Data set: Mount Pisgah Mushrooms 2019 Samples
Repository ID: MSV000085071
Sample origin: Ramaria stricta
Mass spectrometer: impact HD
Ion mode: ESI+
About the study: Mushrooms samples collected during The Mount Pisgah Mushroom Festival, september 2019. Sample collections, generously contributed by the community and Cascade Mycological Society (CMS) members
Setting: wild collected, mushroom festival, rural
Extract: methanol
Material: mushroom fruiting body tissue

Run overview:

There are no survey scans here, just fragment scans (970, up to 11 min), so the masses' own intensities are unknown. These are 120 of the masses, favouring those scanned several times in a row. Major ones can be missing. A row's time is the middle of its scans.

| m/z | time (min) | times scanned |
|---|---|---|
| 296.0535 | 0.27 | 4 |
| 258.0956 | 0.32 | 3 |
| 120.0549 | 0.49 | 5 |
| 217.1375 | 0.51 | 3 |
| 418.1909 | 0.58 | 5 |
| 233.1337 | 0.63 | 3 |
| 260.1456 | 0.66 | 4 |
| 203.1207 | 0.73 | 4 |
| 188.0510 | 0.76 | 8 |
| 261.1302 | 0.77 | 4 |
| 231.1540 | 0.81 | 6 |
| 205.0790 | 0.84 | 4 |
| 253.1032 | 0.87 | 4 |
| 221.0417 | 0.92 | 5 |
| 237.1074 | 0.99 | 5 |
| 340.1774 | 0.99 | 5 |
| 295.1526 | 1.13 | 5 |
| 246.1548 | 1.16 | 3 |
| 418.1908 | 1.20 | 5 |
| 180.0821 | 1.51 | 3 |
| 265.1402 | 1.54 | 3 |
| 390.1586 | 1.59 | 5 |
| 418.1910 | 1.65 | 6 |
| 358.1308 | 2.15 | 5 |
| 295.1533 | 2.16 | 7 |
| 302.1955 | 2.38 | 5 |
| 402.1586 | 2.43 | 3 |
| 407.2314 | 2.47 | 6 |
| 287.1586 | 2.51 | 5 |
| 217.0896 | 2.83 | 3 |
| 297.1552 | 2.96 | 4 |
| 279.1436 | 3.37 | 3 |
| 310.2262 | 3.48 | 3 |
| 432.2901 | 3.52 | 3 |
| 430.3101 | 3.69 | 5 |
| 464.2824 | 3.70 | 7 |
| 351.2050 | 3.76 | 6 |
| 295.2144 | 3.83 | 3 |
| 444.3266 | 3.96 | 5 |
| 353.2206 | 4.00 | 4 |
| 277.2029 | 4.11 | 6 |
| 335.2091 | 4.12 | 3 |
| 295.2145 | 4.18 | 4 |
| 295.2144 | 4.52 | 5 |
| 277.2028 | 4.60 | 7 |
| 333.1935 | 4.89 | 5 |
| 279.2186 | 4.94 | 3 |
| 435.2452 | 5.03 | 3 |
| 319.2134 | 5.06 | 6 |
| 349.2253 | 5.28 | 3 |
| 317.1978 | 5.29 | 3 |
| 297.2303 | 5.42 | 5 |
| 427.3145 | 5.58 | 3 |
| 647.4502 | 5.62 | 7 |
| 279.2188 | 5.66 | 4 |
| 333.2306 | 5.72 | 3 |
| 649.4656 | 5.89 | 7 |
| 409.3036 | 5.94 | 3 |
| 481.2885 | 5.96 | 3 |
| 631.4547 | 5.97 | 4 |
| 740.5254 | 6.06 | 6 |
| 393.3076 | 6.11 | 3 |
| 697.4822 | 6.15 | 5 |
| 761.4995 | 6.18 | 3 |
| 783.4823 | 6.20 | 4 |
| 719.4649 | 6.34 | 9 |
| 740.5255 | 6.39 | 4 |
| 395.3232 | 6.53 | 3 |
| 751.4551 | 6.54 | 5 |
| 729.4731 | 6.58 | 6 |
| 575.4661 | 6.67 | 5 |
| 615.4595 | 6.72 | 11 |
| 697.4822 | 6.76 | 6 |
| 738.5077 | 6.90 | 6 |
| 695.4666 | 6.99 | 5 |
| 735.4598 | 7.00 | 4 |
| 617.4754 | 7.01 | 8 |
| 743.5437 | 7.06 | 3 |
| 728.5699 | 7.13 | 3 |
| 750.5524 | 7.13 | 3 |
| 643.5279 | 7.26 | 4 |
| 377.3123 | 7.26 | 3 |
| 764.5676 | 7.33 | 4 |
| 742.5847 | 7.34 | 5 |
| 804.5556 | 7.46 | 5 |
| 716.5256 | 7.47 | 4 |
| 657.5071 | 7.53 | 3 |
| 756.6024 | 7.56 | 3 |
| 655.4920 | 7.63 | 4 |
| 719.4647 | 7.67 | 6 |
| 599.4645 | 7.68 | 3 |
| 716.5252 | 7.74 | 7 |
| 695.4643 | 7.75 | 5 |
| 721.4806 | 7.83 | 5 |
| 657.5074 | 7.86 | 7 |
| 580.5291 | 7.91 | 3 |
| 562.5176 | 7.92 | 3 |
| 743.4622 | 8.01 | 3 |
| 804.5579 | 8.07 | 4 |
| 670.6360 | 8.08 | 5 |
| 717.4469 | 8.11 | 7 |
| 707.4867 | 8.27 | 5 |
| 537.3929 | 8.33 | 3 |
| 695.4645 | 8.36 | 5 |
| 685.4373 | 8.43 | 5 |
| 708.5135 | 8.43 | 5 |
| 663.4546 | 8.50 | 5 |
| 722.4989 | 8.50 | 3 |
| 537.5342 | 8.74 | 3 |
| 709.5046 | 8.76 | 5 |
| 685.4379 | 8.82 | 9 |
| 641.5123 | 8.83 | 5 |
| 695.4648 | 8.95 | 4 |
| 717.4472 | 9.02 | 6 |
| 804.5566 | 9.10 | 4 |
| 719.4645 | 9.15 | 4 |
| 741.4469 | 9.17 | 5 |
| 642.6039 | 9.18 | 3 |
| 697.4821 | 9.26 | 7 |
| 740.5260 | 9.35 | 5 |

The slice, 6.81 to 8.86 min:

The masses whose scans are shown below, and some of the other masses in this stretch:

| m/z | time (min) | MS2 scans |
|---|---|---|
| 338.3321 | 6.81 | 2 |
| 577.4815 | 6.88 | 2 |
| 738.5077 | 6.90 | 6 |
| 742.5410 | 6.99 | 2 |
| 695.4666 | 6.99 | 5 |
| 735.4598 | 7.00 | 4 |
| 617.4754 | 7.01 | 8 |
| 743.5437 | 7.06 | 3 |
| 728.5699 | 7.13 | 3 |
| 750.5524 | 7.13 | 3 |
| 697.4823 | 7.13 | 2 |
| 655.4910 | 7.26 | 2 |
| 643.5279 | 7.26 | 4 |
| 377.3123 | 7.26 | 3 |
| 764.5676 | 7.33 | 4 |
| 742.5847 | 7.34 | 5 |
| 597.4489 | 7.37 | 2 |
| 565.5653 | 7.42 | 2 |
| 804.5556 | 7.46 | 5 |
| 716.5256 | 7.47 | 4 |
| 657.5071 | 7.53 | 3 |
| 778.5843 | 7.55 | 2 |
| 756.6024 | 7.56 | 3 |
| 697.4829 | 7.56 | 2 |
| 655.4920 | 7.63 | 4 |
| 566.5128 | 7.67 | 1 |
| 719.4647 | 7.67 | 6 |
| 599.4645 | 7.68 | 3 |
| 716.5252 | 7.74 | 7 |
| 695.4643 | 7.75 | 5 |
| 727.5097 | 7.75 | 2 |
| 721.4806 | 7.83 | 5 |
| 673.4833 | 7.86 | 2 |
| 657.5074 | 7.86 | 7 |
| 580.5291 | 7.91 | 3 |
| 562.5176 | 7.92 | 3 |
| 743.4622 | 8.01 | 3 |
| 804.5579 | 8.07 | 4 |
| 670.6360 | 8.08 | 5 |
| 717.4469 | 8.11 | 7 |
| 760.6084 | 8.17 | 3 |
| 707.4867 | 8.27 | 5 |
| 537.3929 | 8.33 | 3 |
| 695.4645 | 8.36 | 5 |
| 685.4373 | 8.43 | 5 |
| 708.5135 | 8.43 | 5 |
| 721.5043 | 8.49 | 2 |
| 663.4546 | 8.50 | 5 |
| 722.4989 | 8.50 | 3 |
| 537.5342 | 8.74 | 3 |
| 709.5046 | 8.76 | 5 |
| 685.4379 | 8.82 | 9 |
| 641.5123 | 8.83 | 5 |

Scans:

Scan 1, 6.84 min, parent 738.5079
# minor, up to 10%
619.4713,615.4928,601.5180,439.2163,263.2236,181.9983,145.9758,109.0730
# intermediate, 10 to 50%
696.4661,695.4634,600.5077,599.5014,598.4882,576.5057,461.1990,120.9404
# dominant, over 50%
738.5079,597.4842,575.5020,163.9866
Likely the lipid PE 34:2 (C39H74NO8P, [M+Na]+). This ion alone may not settle the call. Confidence 0.72.
Peak formulas, by exact mass:
  m/z 695.4634 C37H69NaO8P+ loss of C2H5N
  m/z 619.4713 C34H68O7P+
  m/z 615.4928 C37H68NaO5+
  m/z 601.5180 C37H70NaO4+
  m/z 599.5014 C37H68NaO4+
  m/z 597.4842 C37H66NaO4+
  m/z 181.9983 C5H6NNaO3P+

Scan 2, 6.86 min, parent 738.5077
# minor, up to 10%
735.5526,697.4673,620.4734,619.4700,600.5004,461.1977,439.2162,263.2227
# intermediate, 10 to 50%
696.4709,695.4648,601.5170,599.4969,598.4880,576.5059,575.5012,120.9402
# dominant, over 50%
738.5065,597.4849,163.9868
Likely the lipid PE 34:2 (C39H74NO8P, [M+Na]+). This ion alone may not settle the call. Confidence 0.71.
Peak formulas, by exact mass:
  m/z 738.5065 precursor
  m/z 695.4648 C37H69NaO8P+ loss of C2H5N
  m/z 601.5170 C37H70NaO4+
  m/z 597.4849 C37H66NaO4+
  m/z 263.2227 C14H31O4+

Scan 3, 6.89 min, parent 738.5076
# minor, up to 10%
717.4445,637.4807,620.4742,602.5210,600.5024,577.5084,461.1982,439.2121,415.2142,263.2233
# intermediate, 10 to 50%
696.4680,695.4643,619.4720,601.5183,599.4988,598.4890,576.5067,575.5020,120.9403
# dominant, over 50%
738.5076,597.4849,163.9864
Likely the lipid PE 34:2 (C39H74NO8P, [M+Na]+). This ion alone may not settle the call. Confidence 0.72.
Peak formulas, by exact mass:
  m/z 738.5076 precursor
  m/z 695.4643 C37H69NaO8P+ loss of C2H5N
  m/z 601.5183 C37H70NaO4+
  m/z 599.4988 C37H68NaO4+
  m/z 597.4849 C37H66NaO4+

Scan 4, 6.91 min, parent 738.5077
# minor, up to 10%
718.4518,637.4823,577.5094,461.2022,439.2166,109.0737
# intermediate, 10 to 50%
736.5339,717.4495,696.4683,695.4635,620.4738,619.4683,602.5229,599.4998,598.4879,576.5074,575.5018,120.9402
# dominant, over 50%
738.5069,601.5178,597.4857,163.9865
Likely the lipid PE 34:2 (C39H74NO8P, [M+Na]+). This ion alone may not settle the call. Confidence 0.72.
Peak formulas, by exact mass:
  m/z 738.5069 precursor
  m/z 695.4635 C37H69NaO8P+ loss of C2H5N
  m/z 601.5178 C37H70NaO4+
  m/z 599.4998 C37H68NaO4+

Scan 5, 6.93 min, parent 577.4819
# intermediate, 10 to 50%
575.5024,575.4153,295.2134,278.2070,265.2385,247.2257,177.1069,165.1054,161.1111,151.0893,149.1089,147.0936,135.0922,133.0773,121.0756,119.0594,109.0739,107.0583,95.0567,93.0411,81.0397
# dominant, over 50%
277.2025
Fragments with one fitting formula: 121.0756 C7H9N2+.

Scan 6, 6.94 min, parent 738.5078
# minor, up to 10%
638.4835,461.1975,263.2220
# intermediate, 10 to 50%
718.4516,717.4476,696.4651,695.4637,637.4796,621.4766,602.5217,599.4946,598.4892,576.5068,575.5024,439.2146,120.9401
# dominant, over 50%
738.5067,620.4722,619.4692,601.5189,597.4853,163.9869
Ion formula probably C41H73NO8P+. This scan alone may not settle the call. Confidence 0.75.
Peak formulas, by exact mass:
  m/z 738.5067 precursor
  m/z 695.4637 C39H68O8P+ loss of C2H5N
  m/z 619.4692 C34H68O7P+
  m/z 601.5189 C39H69O4+
  m/z 575.5024 C37H67O4+
  m/z 263.2220 C14H31O4+

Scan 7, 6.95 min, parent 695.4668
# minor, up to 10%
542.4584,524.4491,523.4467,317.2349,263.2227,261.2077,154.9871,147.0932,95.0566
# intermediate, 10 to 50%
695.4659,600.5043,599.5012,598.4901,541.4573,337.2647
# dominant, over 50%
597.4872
Ion formula probably C39H68O8P+. Confidence 0.60.
Peak formulas, by exact mass:
  m/z 695.4659 precursor
  m/z 599.5012 C39H67O4+ loss of HO4P
  m/z 597.4872 C39H65O4+ loss of H3PO4
  m/z 263.2227 C14H31O4+

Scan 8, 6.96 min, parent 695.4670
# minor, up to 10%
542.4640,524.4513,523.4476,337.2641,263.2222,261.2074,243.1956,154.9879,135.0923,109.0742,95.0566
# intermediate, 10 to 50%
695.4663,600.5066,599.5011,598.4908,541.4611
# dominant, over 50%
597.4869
Ion formula probably C39H68O8P+. Confidence 0.60.
Peak formulas, by exact mass:
  m/z 695.4663 precursor
  m/z 599.5011 C39H67O4+ loss of HO4P
  m/z 597.4869 C39H65O4+ loss of H3PO4
  m/z 541.4611 C36H61O3+
  m/z 263.2222 C14H31O4+
  m/z 261.2074 C14H29O4+
  m/z 243.1956 C14H27O3+

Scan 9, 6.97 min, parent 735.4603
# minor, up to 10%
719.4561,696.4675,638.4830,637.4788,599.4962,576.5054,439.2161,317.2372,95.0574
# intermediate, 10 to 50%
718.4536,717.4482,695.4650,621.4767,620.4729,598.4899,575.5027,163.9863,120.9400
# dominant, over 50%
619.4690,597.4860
Ion formula probably C39H69NaO9P+. This scan alone may not settle the call. Confidence 0.69.
Peak formulas, by exact mass:
  m/z 718.4536 C39H68NaO8P+•
  m/z 717.4482 C39H67NaO8P+ loss of H2O
  m/z 637.4788 C39H66NaO5+ loss of H3PO4
  m/z 597.4860 C37H66NaO4+

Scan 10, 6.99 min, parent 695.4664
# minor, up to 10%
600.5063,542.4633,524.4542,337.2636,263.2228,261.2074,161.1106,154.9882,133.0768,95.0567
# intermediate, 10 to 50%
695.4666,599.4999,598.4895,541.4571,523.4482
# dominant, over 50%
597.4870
Ion formula probably C39H68O8P+.

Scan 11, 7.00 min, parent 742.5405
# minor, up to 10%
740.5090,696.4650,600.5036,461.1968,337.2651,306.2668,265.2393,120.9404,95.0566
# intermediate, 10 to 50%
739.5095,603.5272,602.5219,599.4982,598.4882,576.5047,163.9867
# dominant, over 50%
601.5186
Fragments are those of a phosphatidylethanolamine. Mass fits PE 36:3, C41H76NO8P, as [M+H]+.
Peak formulas, by exact mass:
  m/z 601.5186 C39H69O4+

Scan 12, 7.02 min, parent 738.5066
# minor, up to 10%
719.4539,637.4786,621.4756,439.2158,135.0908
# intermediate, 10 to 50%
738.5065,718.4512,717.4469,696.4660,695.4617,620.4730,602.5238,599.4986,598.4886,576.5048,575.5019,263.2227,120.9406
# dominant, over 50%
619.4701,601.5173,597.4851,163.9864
[M+Na]+ of PE 34:2, C39H74NO8P. This ion alone may not settle the call. Confidence 0.92.
Peak formulas, by exact mass:
  m/z 738.5065 precursor
  m/z 695.4617 C37H69NaO8P+ loss of C2H5N
  m/z 601.5173 C37H70NaO4+
  m/z 599.4986 C37H68NaO4+
  m/z 597.4851 C37H66NaO4+
  m/z 263.2227 C14H31O4+

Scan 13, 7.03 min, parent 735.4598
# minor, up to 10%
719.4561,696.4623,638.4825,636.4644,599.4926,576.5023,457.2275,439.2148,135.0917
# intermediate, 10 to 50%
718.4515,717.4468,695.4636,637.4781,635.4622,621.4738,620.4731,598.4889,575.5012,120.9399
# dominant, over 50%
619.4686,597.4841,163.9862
Ion formula probably C39H69NaO9P+. This scan alone may not settle the call. Confidence 0.70.
Peak formulas, by exact mass:
  m/z 718.4515 C39H68NaO8P+•
  m/z 717.4468 C39H67NaO8P+ loss of H2O
  m/z 637.4781 C39H66NaO5+ loss of H3PO4
  m/z 597.4841 C37H66NaO4+

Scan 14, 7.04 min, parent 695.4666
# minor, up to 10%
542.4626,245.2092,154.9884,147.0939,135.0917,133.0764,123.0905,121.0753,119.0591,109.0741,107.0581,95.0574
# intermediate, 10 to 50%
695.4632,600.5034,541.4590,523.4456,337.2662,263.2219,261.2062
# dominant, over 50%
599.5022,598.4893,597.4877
Ion formula probably C39H68O8P+. Confidence 0.60.
Peak formulas, by exact mass:
  m/z 695.4632 precursor
  m/z 599.5022 C39H67O4+ loss of HO4P
  m/z 597.4877 C39H65O4+ loss of H3PO4
  m/z 541.4590 C36H61O3+
  m/z 263.2219 C14H31O4+
  m/z 261.2062 C14H29O4+
  m/z 154.9884 C6H4O3P+

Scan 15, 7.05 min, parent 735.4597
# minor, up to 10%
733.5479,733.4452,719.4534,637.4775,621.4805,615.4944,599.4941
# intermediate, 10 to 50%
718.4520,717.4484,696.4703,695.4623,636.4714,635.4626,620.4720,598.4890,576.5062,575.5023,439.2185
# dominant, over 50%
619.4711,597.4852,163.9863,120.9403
Ion formula probably C39H69NaO9P+. This scan alone may not settle the call. Confidence 0.65.
Peak formulas, by exact mass:
  m/z 718.4520 C39H68NaO8P+•
  m/z 717.4484 C39H67NaO8P+ loss of H2O
  m/z 637.4775 C39H66NaO5+ loss of H3PO4
  m/z 615.4944 C37H68NaO5+
  m/z 597.4852 C37H66NaO4+

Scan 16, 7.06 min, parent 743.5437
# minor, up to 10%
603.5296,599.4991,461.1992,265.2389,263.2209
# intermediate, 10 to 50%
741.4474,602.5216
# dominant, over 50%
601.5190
Ion formula C41H77NO8P+; adduct and structure open. What was isolated is the M+1 isotope of that ion. Confidence 0.96.

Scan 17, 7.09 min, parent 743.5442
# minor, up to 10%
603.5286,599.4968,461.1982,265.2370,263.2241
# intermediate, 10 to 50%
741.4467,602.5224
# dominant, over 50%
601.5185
Ion formula C41H77NO8P+; adduct and structure open. What was isolated is the M+1 isotope of that ion. Confidence 0.95.

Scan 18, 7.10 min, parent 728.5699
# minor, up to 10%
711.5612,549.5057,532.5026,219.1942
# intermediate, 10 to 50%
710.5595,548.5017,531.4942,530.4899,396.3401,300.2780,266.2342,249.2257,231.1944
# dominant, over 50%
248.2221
Likely the lipid HexCer 35:2;O3 (C41H77NO9, [M+H]+). Confidence 0.76.
Peak formulas, by exact mass:
  m/z 710.5595 C41H76NO8+ loss of H2O
  m/z 548.5017 C35H66NO3+
  m/z 396.3401 C28H44O+•
  m/z 248.2221 C13H30NO3+
  m/z 231.1944 C13H27O3+

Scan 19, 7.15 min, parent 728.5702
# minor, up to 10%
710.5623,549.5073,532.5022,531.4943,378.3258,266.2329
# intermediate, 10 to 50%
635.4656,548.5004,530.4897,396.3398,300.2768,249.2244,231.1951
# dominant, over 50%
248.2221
Likely the lipid HexCer 35:2;O3 (C41H77NO9, [M+H]+). Confidence 0.76.
Peak formulas, by exact mass:
  m/z 396.3398 C28H44O+•
  m/z 248.2221 C13H30NO3+
  m/z 231.1951 C13H27O3+

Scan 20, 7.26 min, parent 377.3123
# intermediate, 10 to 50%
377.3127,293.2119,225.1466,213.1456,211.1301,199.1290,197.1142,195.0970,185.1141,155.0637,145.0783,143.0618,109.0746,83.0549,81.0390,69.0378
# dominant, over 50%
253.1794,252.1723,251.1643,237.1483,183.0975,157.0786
Unknown.

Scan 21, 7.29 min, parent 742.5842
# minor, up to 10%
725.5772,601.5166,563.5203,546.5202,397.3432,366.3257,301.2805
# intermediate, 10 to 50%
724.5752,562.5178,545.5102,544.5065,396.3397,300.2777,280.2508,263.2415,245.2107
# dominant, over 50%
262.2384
Tentatively the lipid HexCer 36:2;O3 (C42H79NO9, [M+H]+). Confidence 0.51.
Peak formulas, by exact mass:
  m/z 724.5752 C42H78NO8+ loss of H2O
  m/z 601.5166 C39H69O4+
  m/z 562.5178 C36H68NO3+
  m/z 396.3397 C28H44O+•
  m/z 262.2384 C14H32NO3+
  m/z 245.2107 C14H29O3+

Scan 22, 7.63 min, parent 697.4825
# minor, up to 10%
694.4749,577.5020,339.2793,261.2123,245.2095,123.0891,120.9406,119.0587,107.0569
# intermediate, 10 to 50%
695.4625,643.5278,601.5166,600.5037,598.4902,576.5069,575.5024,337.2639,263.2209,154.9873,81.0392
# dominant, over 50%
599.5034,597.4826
Likely formula C39H69O8P ([M+H]+, ion C39H70O8P+).

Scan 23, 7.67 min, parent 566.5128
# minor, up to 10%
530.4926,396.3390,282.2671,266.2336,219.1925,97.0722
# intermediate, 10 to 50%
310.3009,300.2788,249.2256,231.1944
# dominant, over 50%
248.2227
Ranked ion formulas (unconfirmed): C35H68NO4+ 0.61. Top candidate: [M+H]+ of C35H67NO4. If C35H68NO4+: fragment formulas: 530.4926 C35H64NO2+, 248.2227 C13H30NO3+, 231.1944 C13H27O3+.

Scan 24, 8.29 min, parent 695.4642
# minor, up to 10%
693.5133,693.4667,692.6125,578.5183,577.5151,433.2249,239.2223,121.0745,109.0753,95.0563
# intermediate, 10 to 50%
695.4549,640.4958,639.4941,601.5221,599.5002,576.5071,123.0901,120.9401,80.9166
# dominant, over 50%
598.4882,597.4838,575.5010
Likely formula C37H69O8P ([M+Na]+, ion C37H69NaO8P+). Confidence 0.95. Likely class: Glycerophospholipids.
Peak formulas, by exact mass:
  m/z 695.4549 precursor
  m/z 599.5002 C37H68NaO4+ loss of HO4P
  m/z 597.4838 C37H66NaO4+ loss of H3PO4
  m/z 575.5010 C35H68NaO4+

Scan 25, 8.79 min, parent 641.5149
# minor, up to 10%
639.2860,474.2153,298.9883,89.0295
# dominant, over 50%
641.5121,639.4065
Ion formula probably C39H70NaO5+. This scan alone may not settle the call. Some main peaks are unassigned, so the spectrum may be mixed.

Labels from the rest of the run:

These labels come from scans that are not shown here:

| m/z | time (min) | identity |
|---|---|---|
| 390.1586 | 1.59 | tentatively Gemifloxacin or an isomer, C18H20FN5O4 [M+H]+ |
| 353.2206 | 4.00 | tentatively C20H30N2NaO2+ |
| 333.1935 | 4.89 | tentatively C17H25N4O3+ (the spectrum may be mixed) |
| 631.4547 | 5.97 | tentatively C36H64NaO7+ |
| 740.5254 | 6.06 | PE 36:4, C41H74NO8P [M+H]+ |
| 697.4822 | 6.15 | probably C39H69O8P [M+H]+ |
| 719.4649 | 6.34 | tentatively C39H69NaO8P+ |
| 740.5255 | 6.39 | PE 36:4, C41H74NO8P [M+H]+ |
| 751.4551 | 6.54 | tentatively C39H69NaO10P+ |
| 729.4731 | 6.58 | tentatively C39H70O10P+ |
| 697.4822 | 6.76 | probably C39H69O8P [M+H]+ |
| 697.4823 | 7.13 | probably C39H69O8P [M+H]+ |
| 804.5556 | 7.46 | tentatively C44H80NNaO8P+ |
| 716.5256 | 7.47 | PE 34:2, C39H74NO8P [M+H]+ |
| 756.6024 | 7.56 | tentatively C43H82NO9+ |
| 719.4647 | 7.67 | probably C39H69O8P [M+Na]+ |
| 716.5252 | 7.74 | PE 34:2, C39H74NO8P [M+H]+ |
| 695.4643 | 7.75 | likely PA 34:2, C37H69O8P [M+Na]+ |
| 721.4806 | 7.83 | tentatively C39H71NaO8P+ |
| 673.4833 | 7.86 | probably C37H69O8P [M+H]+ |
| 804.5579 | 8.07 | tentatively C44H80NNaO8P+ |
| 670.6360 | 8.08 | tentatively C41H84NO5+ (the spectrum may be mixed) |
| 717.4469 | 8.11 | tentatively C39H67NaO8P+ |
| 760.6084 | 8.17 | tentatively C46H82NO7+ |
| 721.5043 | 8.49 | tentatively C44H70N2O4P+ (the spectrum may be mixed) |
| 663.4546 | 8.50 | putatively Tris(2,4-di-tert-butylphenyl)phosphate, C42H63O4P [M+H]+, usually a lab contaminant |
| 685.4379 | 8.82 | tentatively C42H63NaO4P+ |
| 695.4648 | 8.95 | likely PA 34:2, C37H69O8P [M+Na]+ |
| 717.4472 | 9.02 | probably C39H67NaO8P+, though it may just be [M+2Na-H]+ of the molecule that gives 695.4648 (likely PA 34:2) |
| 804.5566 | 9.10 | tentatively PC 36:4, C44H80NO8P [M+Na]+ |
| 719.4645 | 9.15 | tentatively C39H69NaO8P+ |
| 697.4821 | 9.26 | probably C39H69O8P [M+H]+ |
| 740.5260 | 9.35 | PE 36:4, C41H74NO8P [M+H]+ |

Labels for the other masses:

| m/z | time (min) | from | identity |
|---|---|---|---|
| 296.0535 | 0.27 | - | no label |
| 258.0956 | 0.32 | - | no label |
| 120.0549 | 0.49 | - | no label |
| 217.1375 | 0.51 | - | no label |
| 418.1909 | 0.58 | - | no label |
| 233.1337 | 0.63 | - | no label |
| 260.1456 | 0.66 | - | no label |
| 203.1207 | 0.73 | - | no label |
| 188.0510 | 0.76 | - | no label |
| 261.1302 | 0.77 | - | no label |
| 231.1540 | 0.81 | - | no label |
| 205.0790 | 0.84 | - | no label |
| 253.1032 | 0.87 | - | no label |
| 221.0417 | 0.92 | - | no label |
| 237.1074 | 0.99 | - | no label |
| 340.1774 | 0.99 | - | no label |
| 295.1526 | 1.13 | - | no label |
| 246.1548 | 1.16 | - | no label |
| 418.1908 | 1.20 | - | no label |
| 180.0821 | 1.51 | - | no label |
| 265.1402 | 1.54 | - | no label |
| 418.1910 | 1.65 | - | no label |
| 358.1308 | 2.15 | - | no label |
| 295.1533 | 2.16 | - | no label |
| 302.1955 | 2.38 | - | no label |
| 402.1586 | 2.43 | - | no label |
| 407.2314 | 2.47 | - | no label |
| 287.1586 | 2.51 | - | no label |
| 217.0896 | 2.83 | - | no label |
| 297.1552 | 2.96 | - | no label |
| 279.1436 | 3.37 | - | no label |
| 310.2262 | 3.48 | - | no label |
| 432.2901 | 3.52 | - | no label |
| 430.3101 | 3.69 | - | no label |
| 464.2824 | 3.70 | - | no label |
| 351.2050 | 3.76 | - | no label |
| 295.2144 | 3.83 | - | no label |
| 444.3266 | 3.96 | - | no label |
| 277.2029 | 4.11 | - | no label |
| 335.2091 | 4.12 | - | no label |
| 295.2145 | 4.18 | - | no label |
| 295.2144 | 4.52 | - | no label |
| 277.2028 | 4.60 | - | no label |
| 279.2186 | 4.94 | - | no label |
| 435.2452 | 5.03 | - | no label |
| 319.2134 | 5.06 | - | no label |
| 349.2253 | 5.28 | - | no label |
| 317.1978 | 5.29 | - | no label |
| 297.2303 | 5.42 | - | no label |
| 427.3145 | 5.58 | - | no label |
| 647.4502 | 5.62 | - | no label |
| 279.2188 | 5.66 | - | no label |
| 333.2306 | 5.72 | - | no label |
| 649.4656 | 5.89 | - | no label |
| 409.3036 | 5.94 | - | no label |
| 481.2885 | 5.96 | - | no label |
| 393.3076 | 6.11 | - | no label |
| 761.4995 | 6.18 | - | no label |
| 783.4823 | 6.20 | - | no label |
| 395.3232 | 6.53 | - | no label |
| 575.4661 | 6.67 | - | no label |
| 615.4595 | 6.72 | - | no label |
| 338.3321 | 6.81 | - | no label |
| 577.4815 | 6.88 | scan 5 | no label |
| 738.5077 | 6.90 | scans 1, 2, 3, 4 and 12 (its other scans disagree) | likely PE 34:2, C39H74NO8P [M+Na]+ |
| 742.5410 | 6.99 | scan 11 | PE 36:3, C41H76NO8P [M+H]+ |
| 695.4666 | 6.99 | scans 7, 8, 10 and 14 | tentatively C39H68O8P+ |
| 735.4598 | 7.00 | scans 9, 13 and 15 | tentatively C39H69NaO9P+ |
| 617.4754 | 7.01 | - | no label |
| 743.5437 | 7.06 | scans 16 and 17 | perhaps an isotope peak of C41H77NO8P+ |
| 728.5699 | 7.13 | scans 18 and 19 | likely HexCer 35:2;O3, C41H77NO9 [M+H]+ |
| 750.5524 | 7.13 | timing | probably [M+Na]+ of the molecule that gives 728.5699 (likely HexCer 35:2;O3) |
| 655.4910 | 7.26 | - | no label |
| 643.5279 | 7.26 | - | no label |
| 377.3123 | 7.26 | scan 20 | no label |
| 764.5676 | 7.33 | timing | probably [M+Na]+ of the molecule that gives 742.5847 (tentatively HexCer 36:2;O3) |
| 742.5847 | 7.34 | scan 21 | tentatively HexCer 36:2;O3, C42H79NO9 [M+H]+ |
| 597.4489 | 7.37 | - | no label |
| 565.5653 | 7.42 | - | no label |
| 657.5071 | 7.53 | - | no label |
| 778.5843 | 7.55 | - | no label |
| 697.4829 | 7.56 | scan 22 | probably C39H69O8P [M+H]+ |
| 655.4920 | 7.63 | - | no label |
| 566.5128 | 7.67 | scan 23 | no label |
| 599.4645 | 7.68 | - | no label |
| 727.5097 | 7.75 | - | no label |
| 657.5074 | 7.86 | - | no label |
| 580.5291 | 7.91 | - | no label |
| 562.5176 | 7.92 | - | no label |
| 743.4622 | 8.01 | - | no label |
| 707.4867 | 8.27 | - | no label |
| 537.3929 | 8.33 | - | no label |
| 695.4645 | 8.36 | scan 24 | probably C37H69O8P [M+Na]+ |
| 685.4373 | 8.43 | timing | probably [M+Na]+ of the molecule that gives 663.4546 (putatively Tris(2,4-di-tert-butylphenyl)phosphate), usually a lab contaminant |
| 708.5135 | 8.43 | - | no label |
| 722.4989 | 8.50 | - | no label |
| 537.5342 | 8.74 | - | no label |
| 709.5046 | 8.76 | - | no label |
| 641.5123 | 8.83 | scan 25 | tentatively C39H70NaO5+ (the spectrum may be mixed) |
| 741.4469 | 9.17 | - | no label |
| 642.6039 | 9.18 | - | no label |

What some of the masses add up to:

- At 7.13 min, 2 masses probably come from one molecule, likely HexCer 35:2;O3 (C41H77NO9): 728.5699 [M+H]+ and 750.5524 [M+Na]+.
- At 7.34 min, 2 masses probably come from one molecule, tentatively HexCer 36:2;O3 (C42H79NO9): 742.5847 [M+H]+ and 764.5676 [M+Na]+.
- At 8.50 min, 2 masses probably come from one molecule, putatively Tris(2,4-di-tert-butylphenyl)phosphate (C42H63O4P), usually a lab contaminant: 663.4546 [M+H]+ and 685.4373 [M+Na]+.